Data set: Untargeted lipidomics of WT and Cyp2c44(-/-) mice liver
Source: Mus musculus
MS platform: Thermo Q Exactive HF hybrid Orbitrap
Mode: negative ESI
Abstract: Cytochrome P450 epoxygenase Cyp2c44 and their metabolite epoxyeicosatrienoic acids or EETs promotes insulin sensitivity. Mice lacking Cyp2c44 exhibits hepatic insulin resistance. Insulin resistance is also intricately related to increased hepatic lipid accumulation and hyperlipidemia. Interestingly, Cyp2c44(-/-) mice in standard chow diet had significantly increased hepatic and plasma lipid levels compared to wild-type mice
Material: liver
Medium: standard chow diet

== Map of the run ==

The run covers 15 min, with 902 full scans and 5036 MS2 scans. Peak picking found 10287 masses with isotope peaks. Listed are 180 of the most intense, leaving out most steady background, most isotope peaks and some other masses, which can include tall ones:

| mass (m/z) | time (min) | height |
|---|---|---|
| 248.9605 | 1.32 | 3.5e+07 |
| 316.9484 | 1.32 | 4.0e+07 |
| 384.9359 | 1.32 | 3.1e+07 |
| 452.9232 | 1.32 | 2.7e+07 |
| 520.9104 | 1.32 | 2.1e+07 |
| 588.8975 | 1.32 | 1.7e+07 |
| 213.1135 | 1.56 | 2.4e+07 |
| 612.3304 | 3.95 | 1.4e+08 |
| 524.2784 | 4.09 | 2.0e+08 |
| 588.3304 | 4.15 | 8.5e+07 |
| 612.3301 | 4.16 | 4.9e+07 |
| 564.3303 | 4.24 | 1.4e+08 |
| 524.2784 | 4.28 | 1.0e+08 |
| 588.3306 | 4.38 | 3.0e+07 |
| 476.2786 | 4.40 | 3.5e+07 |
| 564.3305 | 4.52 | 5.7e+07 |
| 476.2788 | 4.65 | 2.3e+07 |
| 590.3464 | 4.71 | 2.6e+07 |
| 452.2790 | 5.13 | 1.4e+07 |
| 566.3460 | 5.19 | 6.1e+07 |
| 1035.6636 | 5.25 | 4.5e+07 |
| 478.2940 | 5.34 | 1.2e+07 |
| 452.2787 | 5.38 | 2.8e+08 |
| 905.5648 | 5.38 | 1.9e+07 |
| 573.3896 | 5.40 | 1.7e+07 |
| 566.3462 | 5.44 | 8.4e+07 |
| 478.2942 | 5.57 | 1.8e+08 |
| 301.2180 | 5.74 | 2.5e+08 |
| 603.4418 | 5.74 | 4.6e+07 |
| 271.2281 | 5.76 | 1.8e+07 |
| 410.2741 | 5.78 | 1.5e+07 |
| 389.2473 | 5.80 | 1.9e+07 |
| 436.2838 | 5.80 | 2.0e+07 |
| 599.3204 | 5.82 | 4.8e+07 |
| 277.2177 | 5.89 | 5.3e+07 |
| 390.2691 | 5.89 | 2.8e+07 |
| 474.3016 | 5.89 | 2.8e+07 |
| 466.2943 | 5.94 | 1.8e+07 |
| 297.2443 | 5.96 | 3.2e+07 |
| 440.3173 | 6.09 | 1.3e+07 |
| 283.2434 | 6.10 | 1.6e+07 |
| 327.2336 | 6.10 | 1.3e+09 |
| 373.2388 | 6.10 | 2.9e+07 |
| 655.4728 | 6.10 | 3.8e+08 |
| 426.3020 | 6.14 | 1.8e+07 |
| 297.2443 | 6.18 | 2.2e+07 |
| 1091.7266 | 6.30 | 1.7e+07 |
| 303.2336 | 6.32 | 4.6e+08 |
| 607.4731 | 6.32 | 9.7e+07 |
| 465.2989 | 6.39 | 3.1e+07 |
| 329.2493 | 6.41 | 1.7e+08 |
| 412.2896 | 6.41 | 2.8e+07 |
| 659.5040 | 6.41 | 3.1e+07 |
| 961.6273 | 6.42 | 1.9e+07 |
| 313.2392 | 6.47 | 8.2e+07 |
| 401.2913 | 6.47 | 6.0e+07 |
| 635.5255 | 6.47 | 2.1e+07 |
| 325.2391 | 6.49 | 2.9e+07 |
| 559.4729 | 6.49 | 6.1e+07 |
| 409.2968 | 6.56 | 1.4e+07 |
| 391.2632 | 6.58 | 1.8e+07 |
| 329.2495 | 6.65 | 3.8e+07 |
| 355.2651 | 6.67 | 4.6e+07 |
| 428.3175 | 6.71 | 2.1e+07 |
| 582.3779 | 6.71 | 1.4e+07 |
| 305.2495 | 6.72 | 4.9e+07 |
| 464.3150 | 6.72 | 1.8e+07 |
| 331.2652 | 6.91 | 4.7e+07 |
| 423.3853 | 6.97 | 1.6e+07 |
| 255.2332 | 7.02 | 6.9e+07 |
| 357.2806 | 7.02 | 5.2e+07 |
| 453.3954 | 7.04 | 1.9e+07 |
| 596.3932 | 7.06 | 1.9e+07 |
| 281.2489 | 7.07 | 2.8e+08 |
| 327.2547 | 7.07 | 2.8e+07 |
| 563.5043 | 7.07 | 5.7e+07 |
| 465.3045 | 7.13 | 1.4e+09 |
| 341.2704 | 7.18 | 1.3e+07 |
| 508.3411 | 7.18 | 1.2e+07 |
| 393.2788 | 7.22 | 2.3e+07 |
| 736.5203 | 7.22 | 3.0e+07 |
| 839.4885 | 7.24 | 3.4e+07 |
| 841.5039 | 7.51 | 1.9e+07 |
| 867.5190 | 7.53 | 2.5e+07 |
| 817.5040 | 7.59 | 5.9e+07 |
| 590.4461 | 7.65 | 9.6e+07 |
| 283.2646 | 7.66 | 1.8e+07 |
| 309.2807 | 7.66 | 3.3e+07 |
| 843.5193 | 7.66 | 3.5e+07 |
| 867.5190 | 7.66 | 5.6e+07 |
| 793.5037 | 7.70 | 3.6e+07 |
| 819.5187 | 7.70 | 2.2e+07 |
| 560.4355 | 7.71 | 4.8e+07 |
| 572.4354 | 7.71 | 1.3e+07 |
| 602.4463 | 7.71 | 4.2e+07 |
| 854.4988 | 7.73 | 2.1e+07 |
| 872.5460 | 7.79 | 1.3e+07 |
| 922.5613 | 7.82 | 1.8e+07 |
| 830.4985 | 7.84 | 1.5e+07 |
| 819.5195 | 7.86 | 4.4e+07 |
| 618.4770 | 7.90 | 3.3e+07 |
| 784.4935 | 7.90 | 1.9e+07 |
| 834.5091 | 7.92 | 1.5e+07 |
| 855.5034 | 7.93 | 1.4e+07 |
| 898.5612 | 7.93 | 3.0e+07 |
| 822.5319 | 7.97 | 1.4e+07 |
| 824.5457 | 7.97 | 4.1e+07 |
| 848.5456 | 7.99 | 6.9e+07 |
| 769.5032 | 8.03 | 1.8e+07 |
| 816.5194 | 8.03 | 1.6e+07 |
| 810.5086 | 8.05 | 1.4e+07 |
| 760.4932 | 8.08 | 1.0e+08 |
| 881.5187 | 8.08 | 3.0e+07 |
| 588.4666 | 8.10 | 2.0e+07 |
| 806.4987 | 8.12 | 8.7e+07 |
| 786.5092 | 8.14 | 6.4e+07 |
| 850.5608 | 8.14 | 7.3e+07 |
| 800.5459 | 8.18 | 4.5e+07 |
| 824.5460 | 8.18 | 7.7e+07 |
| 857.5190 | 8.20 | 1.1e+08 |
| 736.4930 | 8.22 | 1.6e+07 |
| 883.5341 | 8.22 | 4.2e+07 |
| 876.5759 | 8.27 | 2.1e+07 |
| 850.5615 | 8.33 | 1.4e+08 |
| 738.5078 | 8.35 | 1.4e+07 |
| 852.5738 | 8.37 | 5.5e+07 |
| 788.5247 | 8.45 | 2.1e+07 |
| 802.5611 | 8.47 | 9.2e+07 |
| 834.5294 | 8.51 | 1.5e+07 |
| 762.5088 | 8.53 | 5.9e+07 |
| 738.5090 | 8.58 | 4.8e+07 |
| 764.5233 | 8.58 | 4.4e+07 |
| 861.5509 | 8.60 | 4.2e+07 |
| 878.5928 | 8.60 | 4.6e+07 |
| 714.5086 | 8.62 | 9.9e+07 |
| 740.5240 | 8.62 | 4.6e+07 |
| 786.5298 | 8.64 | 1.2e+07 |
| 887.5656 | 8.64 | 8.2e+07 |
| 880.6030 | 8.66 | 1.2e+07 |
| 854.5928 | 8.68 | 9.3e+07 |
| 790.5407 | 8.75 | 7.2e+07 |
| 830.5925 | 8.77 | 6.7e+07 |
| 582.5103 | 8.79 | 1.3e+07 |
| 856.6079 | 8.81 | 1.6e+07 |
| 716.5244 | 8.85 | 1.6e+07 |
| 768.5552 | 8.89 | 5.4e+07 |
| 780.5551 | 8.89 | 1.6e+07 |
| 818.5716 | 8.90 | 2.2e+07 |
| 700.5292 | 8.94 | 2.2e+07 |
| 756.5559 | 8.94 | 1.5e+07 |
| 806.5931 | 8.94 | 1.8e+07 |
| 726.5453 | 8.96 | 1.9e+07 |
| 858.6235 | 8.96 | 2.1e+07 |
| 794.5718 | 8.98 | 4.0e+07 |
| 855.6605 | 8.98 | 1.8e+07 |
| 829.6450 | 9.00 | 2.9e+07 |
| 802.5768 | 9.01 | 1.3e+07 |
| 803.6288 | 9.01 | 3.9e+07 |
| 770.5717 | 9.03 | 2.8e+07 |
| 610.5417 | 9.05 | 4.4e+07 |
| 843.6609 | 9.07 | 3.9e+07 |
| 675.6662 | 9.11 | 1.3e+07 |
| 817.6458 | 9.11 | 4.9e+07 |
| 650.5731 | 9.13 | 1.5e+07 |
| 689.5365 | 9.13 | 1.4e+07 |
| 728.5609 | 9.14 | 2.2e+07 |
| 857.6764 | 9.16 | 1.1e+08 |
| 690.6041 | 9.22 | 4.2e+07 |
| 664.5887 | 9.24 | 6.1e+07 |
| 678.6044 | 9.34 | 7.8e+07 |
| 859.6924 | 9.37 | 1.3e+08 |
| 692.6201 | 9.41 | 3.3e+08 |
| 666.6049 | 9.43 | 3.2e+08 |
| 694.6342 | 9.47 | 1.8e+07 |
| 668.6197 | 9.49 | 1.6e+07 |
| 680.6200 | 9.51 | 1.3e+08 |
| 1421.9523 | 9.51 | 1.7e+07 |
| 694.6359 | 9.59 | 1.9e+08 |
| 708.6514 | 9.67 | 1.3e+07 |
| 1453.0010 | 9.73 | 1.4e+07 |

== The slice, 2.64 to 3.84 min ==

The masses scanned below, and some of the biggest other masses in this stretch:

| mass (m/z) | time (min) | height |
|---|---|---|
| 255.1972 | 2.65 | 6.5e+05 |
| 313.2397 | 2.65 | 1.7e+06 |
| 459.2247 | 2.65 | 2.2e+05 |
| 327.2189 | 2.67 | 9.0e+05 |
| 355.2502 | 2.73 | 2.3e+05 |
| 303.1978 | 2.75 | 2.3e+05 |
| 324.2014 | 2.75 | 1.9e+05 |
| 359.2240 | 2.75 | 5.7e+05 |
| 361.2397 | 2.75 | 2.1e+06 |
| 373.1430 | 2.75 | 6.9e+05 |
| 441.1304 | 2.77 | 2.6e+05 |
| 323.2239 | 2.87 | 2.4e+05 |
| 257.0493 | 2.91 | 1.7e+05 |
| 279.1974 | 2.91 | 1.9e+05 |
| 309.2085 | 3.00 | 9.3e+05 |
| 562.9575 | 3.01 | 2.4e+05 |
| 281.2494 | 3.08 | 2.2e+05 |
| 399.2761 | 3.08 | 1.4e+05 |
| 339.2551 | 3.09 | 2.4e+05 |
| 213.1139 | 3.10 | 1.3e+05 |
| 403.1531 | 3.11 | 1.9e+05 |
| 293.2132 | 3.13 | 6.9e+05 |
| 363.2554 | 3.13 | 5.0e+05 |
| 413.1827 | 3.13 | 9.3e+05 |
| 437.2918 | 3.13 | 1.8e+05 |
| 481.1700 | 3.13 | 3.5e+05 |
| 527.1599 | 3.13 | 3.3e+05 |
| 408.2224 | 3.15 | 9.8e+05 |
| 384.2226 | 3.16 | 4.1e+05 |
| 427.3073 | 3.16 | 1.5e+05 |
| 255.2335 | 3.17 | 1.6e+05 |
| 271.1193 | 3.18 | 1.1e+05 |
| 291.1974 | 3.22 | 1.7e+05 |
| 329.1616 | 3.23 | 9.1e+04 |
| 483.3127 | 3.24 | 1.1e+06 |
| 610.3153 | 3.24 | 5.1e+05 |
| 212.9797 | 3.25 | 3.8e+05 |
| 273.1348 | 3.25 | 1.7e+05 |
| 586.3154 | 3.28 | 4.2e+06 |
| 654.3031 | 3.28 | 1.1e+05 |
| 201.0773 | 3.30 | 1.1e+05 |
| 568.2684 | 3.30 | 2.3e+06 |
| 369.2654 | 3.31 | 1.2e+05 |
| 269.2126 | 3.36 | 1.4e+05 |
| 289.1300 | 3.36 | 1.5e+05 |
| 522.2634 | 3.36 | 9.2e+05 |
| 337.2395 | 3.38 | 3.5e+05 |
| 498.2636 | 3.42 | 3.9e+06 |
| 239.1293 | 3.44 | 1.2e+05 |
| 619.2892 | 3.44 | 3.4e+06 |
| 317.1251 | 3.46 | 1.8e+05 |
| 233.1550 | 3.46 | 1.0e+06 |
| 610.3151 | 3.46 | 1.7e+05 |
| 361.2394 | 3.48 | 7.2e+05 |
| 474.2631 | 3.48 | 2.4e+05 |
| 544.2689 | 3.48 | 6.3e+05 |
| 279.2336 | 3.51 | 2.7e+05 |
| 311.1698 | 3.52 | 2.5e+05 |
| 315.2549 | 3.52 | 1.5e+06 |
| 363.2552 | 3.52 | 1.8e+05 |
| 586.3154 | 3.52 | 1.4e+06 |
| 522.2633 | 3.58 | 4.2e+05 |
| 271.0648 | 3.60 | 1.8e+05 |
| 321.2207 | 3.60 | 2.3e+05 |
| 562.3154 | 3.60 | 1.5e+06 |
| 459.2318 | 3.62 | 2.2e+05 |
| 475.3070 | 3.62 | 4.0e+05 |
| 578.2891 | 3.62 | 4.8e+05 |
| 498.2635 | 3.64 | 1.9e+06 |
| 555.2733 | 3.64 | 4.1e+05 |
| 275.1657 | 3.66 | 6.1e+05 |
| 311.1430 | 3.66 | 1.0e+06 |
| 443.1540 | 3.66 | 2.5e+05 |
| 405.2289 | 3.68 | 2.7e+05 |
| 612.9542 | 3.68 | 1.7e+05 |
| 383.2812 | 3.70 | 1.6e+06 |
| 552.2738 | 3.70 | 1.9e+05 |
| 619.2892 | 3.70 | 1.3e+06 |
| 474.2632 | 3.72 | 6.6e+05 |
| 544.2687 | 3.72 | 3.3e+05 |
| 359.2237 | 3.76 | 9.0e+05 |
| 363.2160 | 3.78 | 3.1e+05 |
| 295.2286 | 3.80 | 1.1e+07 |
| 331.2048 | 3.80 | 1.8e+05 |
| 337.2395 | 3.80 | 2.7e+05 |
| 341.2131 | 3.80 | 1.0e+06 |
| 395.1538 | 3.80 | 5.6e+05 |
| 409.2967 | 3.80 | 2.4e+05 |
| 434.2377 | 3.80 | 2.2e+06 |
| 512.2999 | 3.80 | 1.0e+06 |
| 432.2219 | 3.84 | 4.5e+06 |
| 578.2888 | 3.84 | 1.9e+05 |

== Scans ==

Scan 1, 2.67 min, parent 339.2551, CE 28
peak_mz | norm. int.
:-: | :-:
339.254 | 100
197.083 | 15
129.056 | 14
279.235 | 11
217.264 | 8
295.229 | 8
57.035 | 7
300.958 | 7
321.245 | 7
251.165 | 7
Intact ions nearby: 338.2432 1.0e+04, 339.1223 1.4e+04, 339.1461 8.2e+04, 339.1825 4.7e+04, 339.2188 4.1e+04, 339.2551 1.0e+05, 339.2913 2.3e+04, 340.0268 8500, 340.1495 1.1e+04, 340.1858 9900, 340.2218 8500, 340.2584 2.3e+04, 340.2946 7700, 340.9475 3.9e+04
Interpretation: The ion is C20H35O4-. Estimated probability 0.96.
Annotated peaks:
339.254 C20H35O4- precursor
321.245 C20H33O3- loss of H2O
295.229 C18H31O3- loss of C2H4O
251.165 C15H23O3- loss of C5H12O
197.083 C10H13O4-
129.056 C6H9O3-
57.035 C3H5O-

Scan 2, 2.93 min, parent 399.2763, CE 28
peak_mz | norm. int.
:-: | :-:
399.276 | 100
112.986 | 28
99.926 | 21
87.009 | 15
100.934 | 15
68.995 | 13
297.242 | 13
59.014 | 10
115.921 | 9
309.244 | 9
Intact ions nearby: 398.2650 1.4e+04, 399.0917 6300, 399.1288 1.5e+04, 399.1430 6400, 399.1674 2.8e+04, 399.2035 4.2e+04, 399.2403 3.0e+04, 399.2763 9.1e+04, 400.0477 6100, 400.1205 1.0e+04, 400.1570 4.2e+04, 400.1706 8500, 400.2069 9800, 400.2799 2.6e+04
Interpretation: Best ion formula, uncertain: C22H39O6-. This ion alone may not settle the call. The spectrum may be mixed.

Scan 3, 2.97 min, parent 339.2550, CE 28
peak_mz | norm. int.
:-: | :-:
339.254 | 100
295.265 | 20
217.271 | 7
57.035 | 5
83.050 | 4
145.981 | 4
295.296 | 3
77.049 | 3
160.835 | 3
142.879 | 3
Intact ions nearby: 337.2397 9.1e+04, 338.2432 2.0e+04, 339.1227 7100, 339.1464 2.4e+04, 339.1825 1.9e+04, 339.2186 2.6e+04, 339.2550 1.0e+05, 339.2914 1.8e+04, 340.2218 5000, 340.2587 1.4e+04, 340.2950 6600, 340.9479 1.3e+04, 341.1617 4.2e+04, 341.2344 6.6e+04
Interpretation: Best ion formula, uncertain: C20H35O4-. Estimated probability 0.85. The spectrum may be mixed.
Annotated peaks:
339.254 C20H35O4- precursor
295.265 C19H35O2- loss of CO2
83.050 C5H7O-
57.035 C3H5O-
Structure candidates for C20H36O4 [M-H]-, most likely first:
2,3-dioctylbut-2-enedioic acid, CCCCCCCCC(C(=O)O)=C(CCCCCCCC)C(=O)O, p=0.12
2,3-bis(6-methylheptyl)but-2-enedioic acid, CC(C)CCCCCC(C(=O)O)=C(CCCCCC(C)C)C(=O)O, p=0.05
none of these, p=0.83

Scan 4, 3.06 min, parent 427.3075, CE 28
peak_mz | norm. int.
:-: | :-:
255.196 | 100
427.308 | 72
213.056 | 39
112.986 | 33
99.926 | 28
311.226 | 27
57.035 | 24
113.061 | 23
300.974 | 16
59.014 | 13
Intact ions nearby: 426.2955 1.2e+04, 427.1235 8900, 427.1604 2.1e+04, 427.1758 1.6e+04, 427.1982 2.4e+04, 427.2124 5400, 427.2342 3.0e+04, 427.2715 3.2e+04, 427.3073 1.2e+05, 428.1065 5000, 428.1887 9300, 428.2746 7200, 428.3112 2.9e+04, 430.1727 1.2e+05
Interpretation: C24H43O6-; most likely C24H44O6 as [M-H]-. No structure assigned. The spectrum may be mixed.

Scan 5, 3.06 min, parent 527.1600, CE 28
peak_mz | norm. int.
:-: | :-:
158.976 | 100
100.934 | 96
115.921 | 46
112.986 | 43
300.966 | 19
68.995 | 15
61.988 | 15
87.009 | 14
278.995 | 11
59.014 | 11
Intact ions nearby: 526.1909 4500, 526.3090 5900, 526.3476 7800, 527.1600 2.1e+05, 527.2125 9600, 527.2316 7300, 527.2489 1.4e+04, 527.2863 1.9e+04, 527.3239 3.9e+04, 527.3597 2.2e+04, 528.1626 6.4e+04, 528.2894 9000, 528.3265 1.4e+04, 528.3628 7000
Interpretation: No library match. Formula: undetermined. Fragments with one fitting formula: 87.009 C3H3O3-, 59.014 C2H3O2-.

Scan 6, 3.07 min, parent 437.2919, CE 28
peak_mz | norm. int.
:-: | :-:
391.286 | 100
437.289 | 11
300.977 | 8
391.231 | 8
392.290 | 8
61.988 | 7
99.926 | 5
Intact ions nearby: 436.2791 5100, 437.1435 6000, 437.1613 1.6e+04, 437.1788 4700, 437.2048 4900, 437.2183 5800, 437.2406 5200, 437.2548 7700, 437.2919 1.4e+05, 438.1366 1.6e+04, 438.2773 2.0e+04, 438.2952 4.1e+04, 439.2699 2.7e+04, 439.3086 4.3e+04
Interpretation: Best ion formula, uncertain: C25H41O6-. Estimated probability 0.88. Likely class: Steroids and steroid derivatives.
Annotated peaks:
437.289 C25H41O6- precursor
391.286 C24H39O4- loss of CH2O2

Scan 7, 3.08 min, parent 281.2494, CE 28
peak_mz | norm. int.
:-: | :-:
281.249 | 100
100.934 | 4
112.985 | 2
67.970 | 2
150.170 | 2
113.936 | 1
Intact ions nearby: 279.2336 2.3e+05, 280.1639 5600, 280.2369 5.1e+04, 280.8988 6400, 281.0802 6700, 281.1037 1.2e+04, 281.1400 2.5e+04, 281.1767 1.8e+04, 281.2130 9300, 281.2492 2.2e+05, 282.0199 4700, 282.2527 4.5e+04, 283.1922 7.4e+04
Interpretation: Best ion formula, uncertain: C18H33O2-.

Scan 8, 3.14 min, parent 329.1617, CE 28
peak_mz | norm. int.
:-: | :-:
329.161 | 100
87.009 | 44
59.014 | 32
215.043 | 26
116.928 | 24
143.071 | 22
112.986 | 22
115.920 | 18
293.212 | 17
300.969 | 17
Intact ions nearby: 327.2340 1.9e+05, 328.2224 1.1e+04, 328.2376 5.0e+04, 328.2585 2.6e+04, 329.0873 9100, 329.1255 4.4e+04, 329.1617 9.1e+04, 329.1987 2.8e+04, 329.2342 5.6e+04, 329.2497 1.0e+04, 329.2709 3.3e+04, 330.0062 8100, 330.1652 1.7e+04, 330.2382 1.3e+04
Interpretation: Best ion formula, uncertain: C16H25O7-. The call may need more than this one scan. The spectrum may be mixed.

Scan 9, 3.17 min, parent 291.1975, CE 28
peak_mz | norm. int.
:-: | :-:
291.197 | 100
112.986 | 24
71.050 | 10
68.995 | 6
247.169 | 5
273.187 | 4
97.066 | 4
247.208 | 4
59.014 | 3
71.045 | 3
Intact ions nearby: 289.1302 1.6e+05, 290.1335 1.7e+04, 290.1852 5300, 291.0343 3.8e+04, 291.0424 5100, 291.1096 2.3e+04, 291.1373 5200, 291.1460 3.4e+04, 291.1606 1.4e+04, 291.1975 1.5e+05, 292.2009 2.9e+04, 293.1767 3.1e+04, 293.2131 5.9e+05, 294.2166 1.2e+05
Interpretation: Best ion formula, uncertain: C18H27O3-. This scan alone may not settle the call.

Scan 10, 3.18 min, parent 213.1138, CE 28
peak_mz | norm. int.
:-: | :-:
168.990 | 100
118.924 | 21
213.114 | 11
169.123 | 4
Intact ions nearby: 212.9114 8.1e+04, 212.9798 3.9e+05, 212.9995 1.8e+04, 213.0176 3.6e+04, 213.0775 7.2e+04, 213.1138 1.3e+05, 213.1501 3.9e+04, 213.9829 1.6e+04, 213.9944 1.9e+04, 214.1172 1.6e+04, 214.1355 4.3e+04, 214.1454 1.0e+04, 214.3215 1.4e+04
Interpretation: Best ion formula, uncertain: C11H17O4-. Possibly formed in the source. Much of the strong signal is not assigned to this ion. The spectrum may be mixed.

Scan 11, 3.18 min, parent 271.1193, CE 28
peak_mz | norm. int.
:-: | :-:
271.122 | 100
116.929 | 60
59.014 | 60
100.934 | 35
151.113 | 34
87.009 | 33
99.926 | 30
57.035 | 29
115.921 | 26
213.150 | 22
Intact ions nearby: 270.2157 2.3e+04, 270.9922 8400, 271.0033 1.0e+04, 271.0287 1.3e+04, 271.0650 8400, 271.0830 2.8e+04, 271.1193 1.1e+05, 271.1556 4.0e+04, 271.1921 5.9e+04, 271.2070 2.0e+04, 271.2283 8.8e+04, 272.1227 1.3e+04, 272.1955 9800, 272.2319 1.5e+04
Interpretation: Best ion formula, uncertain: C13H19O6-. The spectrum may be mixed.

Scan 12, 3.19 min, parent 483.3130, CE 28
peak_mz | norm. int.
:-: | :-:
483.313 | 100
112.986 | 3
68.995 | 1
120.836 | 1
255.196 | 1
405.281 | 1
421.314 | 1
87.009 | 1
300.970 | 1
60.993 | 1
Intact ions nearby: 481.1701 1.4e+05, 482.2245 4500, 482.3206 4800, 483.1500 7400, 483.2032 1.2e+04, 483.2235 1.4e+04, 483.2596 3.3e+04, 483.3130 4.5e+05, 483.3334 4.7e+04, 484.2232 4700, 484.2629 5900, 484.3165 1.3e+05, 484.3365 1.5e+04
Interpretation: The ion is C30H43O5-. This scan alone may not settle the call.

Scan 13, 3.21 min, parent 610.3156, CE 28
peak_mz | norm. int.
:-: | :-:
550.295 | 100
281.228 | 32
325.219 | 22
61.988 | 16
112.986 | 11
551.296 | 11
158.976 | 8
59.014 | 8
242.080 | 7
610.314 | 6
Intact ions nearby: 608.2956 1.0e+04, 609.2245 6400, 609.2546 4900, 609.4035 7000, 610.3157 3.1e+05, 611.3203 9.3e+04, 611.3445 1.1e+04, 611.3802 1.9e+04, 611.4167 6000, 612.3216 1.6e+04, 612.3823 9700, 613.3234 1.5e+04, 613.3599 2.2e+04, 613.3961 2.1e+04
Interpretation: Best ion formula, uncertain: C31H49NO9P-. Estimated probability 0.82.
Annotated peaks:
610.314 C31H49NO9P- precursor
550.295 C29H45NO7P- loss of C2H4O2
325.219 C22H29O2-
281.228 C21H29-
242.080 C7H17NO6P-
59.014 C2H3O2-

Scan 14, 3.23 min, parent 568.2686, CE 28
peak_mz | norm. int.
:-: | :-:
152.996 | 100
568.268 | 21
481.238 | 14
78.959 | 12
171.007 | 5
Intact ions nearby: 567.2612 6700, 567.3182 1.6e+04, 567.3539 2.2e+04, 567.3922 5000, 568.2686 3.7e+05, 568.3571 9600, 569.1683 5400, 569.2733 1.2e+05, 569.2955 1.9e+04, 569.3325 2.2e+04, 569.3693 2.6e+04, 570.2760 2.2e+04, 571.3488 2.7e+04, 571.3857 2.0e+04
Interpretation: A weak lead: LPS 22:6, C28H44NO9P, [M-H]-. Estimated probability 0.55.
Annotated peaks:
568.268 C28H43NO9P- precursor
481.238 C25H38O7P- loss of C3H5NO2
171.007 C3H8O6P-
152.996 C3H6O5P-
78.959 O3P-

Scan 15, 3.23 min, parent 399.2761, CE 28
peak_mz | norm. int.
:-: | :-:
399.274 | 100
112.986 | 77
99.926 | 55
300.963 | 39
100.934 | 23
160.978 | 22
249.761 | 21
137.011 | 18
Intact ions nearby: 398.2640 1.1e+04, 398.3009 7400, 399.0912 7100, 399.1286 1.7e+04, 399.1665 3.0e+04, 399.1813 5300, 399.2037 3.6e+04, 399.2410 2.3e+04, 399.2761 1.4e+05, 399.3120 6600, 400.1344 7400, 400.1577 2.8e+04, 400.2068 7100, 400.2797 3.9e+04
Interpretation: Best ion formula, uncertain: C22H39O6-. This ion alone may not settle the call. Much of the strong signal is not assigned to this ion.

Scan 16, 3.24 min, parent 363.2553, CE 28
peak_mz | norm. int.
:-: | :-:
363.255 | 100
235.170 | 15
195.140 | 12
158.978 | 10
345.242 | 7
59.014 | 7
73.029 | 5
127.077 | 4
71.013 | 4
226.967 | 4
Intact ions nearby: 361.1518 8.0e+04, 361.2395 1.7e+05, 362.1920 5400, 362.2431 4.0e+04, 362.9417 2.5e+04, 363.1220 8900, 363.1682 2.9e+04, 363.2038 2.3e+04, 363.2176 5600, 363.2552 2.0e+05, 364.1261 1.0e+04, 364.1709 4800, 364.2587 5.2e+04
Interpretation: Likely the lipid FA 22:4;O2 (C22H36O4, [M-H]-). Estimated probability 0.82.
Annotated peaks:
363.255 C22H35O4- precursor
235.170 C15H23O2-
195.140 C12H19O2-
127.077 C7H11O2-
73.029 C3H5O2-
59.014 C2H3O2-

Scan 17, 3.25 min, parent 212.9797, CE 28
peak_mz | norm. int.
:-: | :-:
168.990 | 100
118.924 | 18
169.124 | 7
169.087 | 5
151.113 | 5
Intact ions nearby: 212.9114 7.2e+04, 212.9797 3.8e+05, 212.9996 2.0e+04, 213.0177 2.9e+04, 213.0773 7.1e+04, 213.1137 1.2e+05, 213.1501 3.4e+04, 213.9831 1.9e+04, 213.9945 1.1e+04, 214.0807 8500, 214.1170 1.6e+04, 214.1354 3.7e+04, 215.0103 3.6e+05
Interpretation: Likely PFBA, O=C(O)C(F)(F)C(F)(F)C(F)(F)F or a close isomer (C4HF7O2, [M-H]-). Estimated probability 0.84. Likely class: Alkyl halides.
Annotated peaks:
168.990 C3F7- loss of CO2
Structure candidates for C4HF7O2 [M-H]-, most likely first:
PFBA, O=C(O)C(F)(F)C(F)(F)C(F)(F)F, p=0.48
none of these, p=0.52

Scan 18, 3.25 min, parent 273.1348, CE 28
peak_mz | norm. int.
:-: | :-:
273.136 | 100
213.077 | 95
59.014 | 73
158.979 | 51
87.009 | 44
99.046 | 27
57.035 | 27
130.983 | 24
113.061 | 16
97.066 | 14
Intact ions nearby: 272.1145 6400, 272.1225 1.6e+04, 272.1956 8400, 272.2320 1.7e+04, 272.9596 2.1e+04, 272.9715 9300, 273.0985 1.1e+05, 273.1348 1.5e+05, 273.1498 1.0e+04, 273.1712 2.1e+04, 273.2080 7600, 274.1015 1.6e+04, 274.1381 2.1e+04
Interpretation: Best ion formula, uncertain: C13H21O6-. Estimated probability 0.51. The spectrum may be mixed.
Annotated peaks:
273.136 C13H21O6- precursor
213.077 C10H13O5- loss of C3H8O
113.061 C6H9O2-
99.046 C5H7O2-
97.066 C6H9O-
87.009 C3H3O3-
59.014 C2H3O2-
57.035 C3H5O-

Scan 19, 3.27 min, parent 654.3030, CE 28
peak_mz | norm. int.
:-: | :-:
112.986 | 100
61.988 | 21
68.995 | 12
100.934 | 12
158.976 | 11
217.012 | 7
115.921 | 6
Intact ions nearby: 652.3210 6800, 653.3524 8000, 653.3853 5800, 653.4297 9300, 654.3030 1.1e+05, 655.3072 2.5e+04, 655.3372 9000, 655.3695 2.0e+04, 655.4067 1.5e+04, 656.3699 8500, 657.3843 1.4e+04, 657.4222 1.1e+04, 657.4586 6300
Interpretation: Best ion formula, uncertain: C30H50NNaO11P-. This ion alone may not settle the call. Estimated probability 0.85.
Annotated peaks:
112.986 C2H2NaO4-
68.995 CH2NaO2-

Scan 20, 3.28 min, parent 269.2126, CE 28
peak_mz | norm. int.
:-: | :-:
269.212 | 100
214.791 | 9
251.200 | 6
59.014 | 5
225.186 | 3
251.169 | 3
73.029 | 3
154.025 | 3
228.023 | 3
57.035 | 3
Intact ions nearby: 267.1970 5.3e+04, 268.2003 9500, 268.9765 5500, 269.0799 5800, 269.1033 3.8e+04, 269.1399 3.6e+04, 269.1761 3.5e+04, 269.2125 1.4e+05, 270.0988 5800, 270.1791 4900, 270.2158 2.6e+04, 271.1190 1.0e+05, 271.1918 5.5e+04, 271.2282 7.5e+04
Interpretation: Best ion formula, uncertain: C16H29O3-.

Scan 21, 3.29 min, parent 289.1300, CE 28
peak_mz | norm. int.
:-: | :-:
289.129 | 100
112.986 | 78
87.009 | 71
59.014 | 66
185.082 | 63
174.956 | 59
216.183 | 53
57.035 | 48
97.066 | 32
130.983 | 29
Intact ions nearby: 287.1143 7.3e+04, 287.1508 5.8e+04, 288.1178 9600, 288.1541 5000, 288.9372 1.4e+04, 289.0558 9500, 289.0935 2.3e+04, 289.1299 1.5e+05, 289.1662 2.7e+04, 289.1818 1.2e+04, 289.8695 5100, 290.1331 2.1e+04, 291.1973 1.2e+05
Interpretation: Best ion formula, uncertain: C13H21O7-. This ion alone may not settle the call. Estimated probability 0.77.
Annotated peaks:
289.129 C13H21O7- precursor
185.082 C9H13O4-
97.066 C6H9O-
87.009 C3H3O3-
59.014 C2H3O2-
57.035 C3H5O-

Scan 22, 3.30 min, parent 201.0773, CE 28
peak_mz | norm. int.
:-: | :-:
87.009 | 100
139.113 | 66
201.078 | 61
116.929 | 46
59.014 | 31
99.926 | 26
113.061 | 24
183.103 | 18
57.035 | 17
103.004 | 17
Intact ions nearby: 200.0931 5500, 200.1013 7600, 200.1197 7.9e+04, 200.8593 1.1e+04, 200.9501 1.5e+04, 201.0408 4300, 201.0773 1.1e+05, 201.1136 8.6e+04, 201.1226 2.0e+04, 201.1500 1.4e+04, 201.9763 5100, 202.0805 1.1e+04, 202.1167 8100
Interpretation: Best ion formula, uncertain: C9H13O5-. The call may need more than this one scan. Estimated probability 0.71. The spectrum may be mixed.
Annotated peaks:
201.078 C9H13O5- precursor
113.061 C6H9O2- loss of C3H4O3
103.004 C3H3O4- loss of C6H10O
87.009 C3H3O3-
59.014 C2H3O2-
57.035 C3H5O-

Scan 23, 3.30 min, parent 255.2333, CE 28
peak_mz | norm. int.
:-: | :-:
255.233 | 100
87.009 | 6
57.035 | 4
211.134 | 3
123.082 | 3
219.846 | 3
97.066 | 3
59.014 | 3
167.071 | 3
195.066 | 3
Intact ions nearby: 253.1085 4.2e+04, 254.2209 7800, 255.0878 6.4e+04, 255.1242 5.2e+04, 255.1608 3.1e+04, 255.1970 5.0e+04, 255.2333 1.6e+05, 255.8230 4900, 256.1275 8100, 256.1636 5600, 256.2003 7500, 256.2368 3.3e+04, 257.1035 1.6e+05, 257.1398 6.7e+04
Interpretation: C16H31O2-; most likely C16H32O2 as [M-H]-. No structure assigned. The spectrum may be mixed.

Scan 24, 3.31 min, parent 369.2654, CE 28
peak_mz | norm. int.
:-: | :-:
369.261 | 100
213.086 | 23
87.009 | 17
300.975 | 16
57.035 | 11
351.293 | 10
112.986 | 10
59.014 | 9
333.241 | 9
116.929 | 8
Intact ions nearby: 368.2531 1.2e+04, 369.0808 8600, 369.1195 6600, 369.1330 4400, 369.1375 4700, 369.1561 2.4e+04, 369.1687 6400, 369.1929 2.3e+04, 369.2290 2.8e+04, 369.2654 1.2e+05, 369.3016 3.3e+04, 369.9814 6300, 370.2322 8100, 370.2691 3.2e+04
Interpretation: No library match. Formula: undetermined. Fragments with one fitting formula: 87.009 C3H3O3-, 59.014 C2H3O2-, 57.035 C3H5O-. The spectrum may be mixed.

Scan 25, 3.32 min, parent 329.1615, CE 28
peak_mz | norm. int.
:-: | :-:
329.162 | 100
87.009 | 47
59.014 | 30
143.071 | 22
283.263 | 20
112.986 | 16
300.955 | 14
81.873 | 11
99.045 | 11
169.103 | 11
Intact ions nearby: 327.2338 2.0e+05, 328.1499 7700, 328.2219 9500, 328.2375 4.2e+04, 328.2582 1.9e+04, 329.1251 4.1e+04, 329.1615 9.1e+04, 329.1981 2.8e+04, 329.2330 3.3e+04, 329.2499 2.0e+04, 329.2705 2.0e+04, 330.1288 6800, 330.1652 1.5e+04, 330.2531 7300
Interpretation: Best ion formula, uncertain: C16H25O7-. The spectrum may be mixed.

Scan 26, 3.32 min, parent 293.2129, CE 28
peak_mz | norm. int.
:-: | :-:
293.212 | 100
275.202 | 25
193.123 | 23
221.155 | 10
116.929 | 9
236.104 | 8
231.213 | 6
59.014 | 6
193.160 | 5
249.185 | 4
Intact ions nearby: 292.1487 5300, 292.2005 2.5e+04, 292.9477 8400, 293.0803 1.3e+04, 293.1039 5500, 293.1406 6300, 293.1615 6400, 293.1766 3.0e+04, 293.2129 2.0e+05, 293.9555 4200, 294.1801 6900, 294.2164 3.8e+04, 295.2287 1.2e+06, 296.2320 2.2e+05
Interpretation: A weak lead: FA 18:3;O, C18H30O3, [M-H]-. Estimated probability 0.58.
Annotated peaks:
293.212 C18H29O3- precursor
275.202 C18H27O2- loss of H2O
221.155 C14H21O2- loss of C4H8O
193.160 C13H21O-
193.123 C12H17O2-
59.014 C2H3O2-

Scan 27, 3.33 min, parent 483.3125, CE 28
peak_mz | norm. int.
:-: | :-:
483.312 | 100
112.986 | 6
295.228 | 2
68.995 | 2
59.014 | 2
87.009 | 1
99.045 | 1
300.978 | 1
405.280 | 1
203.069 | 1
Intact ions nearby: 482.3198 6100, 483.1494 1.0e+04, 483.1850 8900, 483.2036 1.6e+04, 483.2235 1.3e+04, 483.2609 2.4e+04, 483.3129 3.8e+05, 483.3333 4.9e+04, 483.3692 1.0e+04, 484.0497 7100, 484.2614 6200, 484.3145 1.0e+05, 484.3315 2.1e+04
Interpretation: The ion is C30H43O5-. This scan alone may not settle the call.

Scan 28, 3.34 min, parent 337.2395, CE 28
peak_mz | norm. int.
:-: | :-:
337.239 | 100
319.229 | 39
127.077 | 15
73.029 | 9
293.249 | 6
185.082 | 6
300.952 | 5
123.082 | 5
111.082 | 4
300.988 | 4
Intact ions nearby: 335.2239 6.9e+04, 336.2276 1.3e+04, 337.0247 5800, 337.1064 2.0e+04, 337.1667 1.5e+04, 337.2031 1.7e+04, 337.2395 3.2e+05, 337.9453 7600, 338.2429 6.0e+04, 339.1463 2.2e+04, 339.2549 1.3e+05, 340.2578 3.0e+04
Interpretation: A weak lead: FA 20:3;O2, C20H34O4, [M-H]-. Estimated probability 0.59.
Annotated peaks:
337.239 C20H33O4- precursor
319.229 C20H31O3- loss of H2O
293.249 C19H33O2- loss of CO2
185.082 C9H13O4-
127.077 C7H11O2-
123.082 C8H11O-
111.082 C7H11O-
73.029 C3H5O2-

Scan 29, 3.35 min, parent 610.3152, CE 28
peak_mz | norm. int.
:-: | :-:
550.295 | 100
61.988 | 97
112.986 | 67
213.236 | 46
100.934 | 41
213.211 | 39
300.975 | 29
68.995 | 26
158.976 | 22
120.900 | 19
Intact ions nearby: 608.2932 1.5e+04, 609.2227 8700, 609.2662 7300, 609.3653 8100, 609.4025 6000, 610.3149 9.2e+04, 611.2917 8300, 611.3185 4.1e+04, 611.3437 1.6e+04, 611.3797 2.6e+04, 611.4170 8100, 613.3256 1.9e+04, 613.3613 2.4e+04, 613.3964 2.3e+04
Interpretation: Best ion formula, uncertain: C31H49NO9P-. Estimated probability 0.82.
Annotated peaks:
550.295 C29H45NO7P- loss of C2H4O2

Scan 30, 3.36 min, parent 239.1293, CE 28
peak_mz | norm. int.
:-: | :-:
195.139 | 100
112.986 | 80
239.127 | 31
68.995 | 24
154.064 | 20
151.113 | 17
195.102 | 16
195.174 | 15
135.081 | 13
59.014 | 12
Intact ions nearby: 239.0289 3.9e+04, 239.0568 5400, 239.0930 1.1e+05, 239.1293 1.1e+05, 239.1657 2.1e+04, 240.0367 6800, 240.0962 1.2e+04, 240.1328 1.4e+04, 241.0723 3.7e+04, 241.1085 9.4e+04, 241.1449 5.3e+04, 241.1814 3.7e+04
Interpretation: Best ion formula, uncertain: C13H19O4-. Estimated probability 0.75. The spectrum may be mixed.
Annotated peaks:
239.127 C13H19O4- precursor
195.139 C12H19O2- loss of CO2
195.102 C11H15O3- loss of C2H4O
154.064 C8H10O3-•
151.113 C10H15O- loss of C3H4O3
135.081 C9H11O-
59.014 C2H3O2-

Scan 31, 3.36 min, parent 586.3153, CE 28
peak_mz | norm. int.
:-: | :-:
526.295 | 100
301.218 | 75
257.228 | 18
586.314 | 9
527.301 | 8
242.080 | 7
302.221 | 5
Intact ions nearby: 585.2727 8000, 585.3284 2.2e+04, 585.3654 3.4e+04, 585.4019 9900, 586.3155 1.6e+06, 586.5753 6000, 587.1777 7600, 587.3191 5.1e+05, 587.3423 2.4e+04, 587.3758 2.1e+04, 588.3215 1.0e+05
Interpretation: Fragments are those of a lysophosphatidylcholine. Mass fits LPC 20:5, C28H48NO7P, as [M+HCOO]-. The chain is known only by its carbons and double bonds.
Annotated peaks:
586.314 C29H49NO9P- precursor
526.295 C27H45NO7P- loss of C2H4O2
301.218 C20H29O2-
257.228 C19H29-
242.080 C7H17NO6P-

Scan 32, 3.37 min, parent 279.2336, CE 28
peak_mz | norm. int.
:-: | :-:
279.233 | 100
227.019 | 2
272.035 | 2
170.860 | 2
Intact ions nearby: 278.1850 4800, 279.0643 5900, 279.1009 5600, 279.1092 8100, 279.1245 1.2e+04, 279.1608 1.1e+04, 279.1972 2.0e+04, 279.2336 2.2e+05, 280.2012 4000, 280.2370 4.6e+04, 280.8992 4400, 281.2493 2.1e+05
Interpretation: Best ion formula, uncertain: C18H31O2-.

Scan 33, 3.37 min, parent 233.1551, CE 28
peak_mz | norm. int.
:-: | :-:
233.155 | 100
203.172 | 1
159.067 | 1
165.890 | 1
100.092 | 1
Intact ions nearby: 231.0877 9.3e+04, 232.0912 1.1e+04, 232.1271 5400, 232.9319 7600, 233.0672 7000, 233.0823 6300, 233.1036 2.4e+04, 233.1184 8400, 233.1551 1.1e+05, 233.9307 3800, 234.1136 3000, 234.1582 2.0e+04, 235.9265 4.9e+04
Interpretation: Best ion formula, uncertain: C15H21O2-.

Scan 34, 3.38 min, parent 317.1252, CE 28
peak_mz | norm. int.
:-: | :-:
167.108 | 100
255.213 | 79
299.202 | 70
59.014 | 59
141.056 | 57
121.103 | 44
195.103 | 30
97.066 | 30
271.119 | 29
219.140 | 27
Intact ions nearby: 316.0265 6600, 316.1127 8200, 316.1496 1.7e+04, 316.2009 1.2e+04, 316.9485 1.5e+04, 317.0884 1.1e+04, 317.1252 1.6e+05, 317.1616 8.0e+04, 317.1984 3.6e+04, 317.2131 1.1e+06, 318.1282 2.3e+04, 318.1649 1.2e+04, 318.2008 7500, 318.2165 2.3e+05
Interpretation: Best ion formula, uncertain: C14H21O8-. This ion alone may not settle the call. Estimated probability 0.71. The spectrum may be mixed.
Annotated peaks:
271.119 C13H19O6- loss of CH2O2
195.103 C11H15O3-
167.108 C10H15O2-
141.056 C7H9O3-
121.103 C9H13-
97.066 C6H9O-
59.014 C2H3O2-

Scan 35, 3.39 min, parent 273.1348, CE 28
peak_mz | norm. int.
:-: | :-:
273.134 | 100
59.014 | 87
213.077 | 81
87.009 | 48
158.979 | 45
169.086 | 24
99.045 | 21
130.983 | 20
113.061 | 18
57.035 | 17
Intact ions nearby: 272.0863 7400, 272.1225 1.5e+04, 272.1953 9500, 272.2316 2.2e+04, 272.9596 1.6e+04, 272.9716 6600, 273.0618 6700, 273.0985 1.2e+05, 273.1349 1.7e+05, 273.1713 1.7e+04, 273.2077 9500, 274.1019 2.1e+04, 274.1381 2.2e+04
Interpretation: Best ion formula, uncertain: C13H21O6-. Estimated probability 0.51. The spectrum may be mixed.
Annotated peaks:
273.134 C13H21O6- precursor
213.077 C10H13O5- loss of C3H8O
169.086 C9H13O3-
113.061 C6H9O2-
99.045 C5H7O2-
87.009 C3H3O3-
59.014 C2H3O2-
57.035 C3H5O-

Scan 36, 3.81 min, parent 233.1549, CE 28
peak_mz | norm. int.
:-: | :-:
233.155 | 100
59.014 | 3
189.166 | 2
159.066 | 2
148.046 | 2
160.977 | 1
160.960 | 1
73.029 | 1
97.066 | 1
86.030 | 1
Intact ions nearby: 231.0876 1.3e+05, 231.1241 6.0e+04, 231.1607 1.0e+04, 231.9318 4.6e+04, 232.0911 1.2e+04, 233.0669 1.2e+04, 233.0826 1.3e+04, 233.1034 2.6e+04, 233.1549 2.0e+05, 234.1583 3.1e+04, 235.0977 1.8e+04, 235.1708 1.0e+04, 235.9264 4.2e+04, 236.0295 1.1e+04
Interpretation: The ion is C15H21O2-. Estimated probability 0.98.
Annotated peaks:
233.155 C15H21O2- precursor
189.166 C14H21- loss of CO2
97.066 C6H9O-
73.029 C3H5O2-
59.014 C2H3O2-

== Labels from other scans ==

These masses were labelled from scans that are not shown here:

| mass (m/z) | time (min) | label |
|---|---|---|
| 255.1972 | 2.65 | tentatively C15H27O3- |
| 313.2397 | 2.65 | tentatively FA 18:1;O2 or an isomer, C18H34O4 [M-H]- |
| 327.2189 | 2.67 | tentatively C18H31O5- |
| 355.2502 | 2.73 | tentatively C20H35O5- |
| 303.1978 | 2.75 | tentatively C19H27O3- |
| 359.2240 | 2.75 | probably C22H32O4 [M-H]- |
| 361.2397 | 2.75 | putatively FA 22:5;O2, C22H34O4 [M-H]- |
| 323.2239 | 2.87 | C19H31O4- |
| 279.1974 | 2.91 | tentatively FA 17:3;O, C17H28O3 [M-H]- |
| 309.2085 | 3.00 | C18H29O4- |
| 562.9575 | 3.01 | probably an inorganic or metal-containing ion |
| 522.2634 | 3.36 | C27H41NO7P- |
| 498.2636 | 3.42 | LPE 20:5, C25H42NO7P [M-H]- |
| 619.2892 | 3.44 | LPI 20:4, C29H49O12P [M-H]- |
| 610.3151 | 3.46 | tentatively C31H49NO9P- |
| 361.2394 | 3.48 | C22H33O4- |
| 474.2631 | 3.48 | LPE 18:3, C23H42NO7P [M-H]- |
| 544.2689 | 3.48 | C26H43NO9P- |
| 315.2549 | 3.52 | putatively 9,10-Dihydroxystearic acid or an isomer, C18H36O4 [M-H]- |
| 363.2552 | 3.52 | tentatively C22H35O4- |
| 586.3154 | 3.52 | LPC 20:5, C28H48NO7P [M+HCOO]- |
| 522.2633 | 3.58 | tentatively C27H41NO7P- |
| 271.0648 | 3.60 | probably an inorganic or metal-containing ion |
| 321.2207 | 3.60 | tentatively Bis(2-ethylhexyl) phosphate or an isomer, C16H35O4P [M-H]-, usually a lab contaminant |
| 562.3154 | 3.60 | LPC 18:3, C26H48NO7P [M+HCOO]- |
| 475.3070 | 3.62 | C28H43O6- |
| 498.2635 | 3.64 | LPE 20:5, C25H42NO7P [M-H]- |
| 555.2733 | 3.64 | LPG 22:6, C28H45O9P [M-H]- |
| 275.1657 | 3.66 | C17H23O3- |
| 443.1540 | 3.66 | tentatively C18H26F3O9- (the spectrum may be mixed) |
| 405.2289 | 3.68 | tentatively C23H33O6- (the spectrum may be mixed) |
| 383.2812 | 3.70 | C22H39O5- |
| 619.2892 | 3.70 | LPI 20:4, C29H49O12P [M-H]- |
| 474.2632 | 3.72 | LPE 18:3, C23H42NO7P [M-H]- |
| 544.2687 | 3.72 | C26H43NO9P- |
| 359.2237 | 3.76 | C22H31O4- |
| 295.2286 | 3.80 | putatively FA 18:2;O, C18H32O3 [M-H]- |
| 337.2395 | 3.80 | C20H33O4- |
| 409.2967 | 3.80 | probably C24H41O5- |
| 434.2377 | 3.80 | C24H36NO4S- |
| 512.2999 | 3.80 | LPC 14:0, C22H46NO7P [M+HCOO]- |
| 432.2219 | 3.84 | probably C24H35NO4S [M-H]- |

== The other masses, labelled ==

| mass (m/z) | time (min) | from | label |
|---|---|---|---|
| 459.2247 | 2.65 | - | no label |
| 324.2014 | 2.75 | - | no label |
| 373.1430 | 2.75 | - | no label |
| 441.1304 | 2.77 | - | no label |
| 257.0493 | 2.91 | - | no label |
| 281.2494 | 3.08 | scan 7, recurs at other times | tentatively C18H33O2- (perhaps background, or a peak's tail) |
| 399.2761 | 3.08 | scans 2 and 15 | tentatively C22H39O6- (the spectrum may be mixed) |
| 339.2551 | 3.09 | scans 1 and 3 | C20H35O4- |
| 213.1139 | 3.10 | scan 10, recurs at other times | tentatively C11H17O4- (the spectrum may be mixed) (perhaps background, or a peak's tail) |
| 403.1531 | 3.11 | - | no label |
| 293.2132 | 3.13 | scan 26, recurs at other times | tentatively FA 18:3;O, C18H30O3 [M-H]- (perhaps background, or a peak's tail) |
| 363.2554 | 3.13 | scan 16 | likely FA 22:4;O2, C22H36O4 [M-H]- |
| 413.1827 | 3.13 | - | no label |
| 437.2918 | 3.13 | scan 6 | tentatively C25H41O6- |
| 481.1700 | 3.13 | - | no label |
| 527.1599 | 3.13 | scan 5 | no label |
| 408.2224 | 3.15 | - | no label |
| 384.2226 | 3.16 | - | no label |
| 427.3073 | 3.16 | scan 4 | probably C24H44O6 [M-H]- (the spectrum may be mixed) |
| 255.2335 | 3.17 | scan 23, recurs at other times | probably C16H32O2 [M-H]- (the spectrum may be mixed) (perhaps background, or a peak's tail) |
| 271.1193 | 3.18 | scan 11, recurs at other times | tentatively C13H19O6- (the spectrum may be mixed) (perhaps background, or a peak's tail) |
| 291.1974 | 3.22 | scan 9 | tentatively C18H27O3- |
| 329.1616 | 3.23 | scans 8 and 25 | tentatively C16H25O7- (the spectrum may be mixed) |
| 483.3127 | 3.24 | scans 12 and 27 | probably C30H43O5- |
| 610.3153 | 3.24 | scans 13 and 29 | tentatively C31H49NO9P- |
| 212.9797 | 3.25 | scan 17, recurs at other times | likely PFBA or an isomer, C4HF7O2 [M-H]-, usually a lab contaminant (perhaps background, or a peak's tail) |
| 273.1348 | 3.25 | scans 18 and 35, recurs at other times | tentatively C13H21O6- (the spectrum may be mixed) (perhaps background, or a peak's tail) |
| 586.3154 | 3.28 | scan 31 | LPC 20:5, C28H48NO7P [M+HCOO]- |
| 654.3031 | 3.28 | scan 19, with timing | probably [M+HCOO+HCOONa]- of the molecule that gives 586.3154 (LPC 20:5) |
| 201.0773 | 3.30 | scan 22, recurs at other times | tentatively C9H13O5- (the spectrum may be mixed) (perhaps background, or a peak's tail) |
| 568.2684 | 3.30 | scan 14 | tentatively LPS 22:6, C28H44NO9P [M-H]- |
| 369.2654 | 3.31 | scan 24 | no label |
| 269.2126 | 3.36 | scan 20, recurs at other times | tentatively C16H29O3- (perhaps background, or a peak's tail) |
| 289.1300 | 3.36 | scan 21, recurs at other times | tentatively C13H21O7- (perhaps background, or a peak's tail) |
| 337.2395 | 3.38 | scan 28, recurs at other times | tentatively FA 20:3;O2, C20H34O4 [M-H]- (perhaps background, or a peak's tail) |
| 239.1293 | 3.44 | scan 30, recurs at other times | tentatively C13H19O4- (the spectrum may be mixed) (perhaps background, or a peak's tail) |
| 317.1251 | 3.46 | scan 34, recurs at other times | tentatively C14H21O8- (the spectrum may be mixed) (perhaps background, or a peak's tail) |
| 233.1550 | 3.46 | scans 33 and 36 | tentatively C15H21O2- |
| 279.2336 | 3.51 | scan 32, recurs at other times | tentatively C18H31O2- (perhaps background, or a peak's tail) |
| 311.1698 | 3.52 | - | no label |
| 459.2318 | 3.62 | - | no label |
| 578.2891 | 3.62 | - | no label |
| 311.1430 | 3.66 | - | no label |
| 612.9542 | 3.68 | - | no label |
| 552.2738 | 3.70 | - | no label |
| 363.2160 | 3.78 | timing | probably [M-H+HCOONa]- of the molecule that gives 295.2286 (putatively FA 18:2;O) |
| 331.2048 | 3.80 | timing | probably [M+Cl]- of the molecule that gives 295.2286 (putatively FA 18:2;O) |
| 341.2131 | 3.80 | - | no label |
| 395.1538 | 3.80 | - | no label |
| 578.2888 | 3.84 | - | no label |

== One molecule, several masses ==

- At 3.28 min, 2 masses probably come from one molecule, LPC 20:5 (C28H48NO7P): 586.3154 [M+HCOO]- and 654.3031 [M+HCOO+HCOONa]-.
- At 3.80 min, 3 masses probably come from one molecule, putatively FA 18:2;O (C18H32O3): 295.2286 [M-H]-, 331.2048 [M+Cl]- and 363.2160 [M-H+HCOONa]-.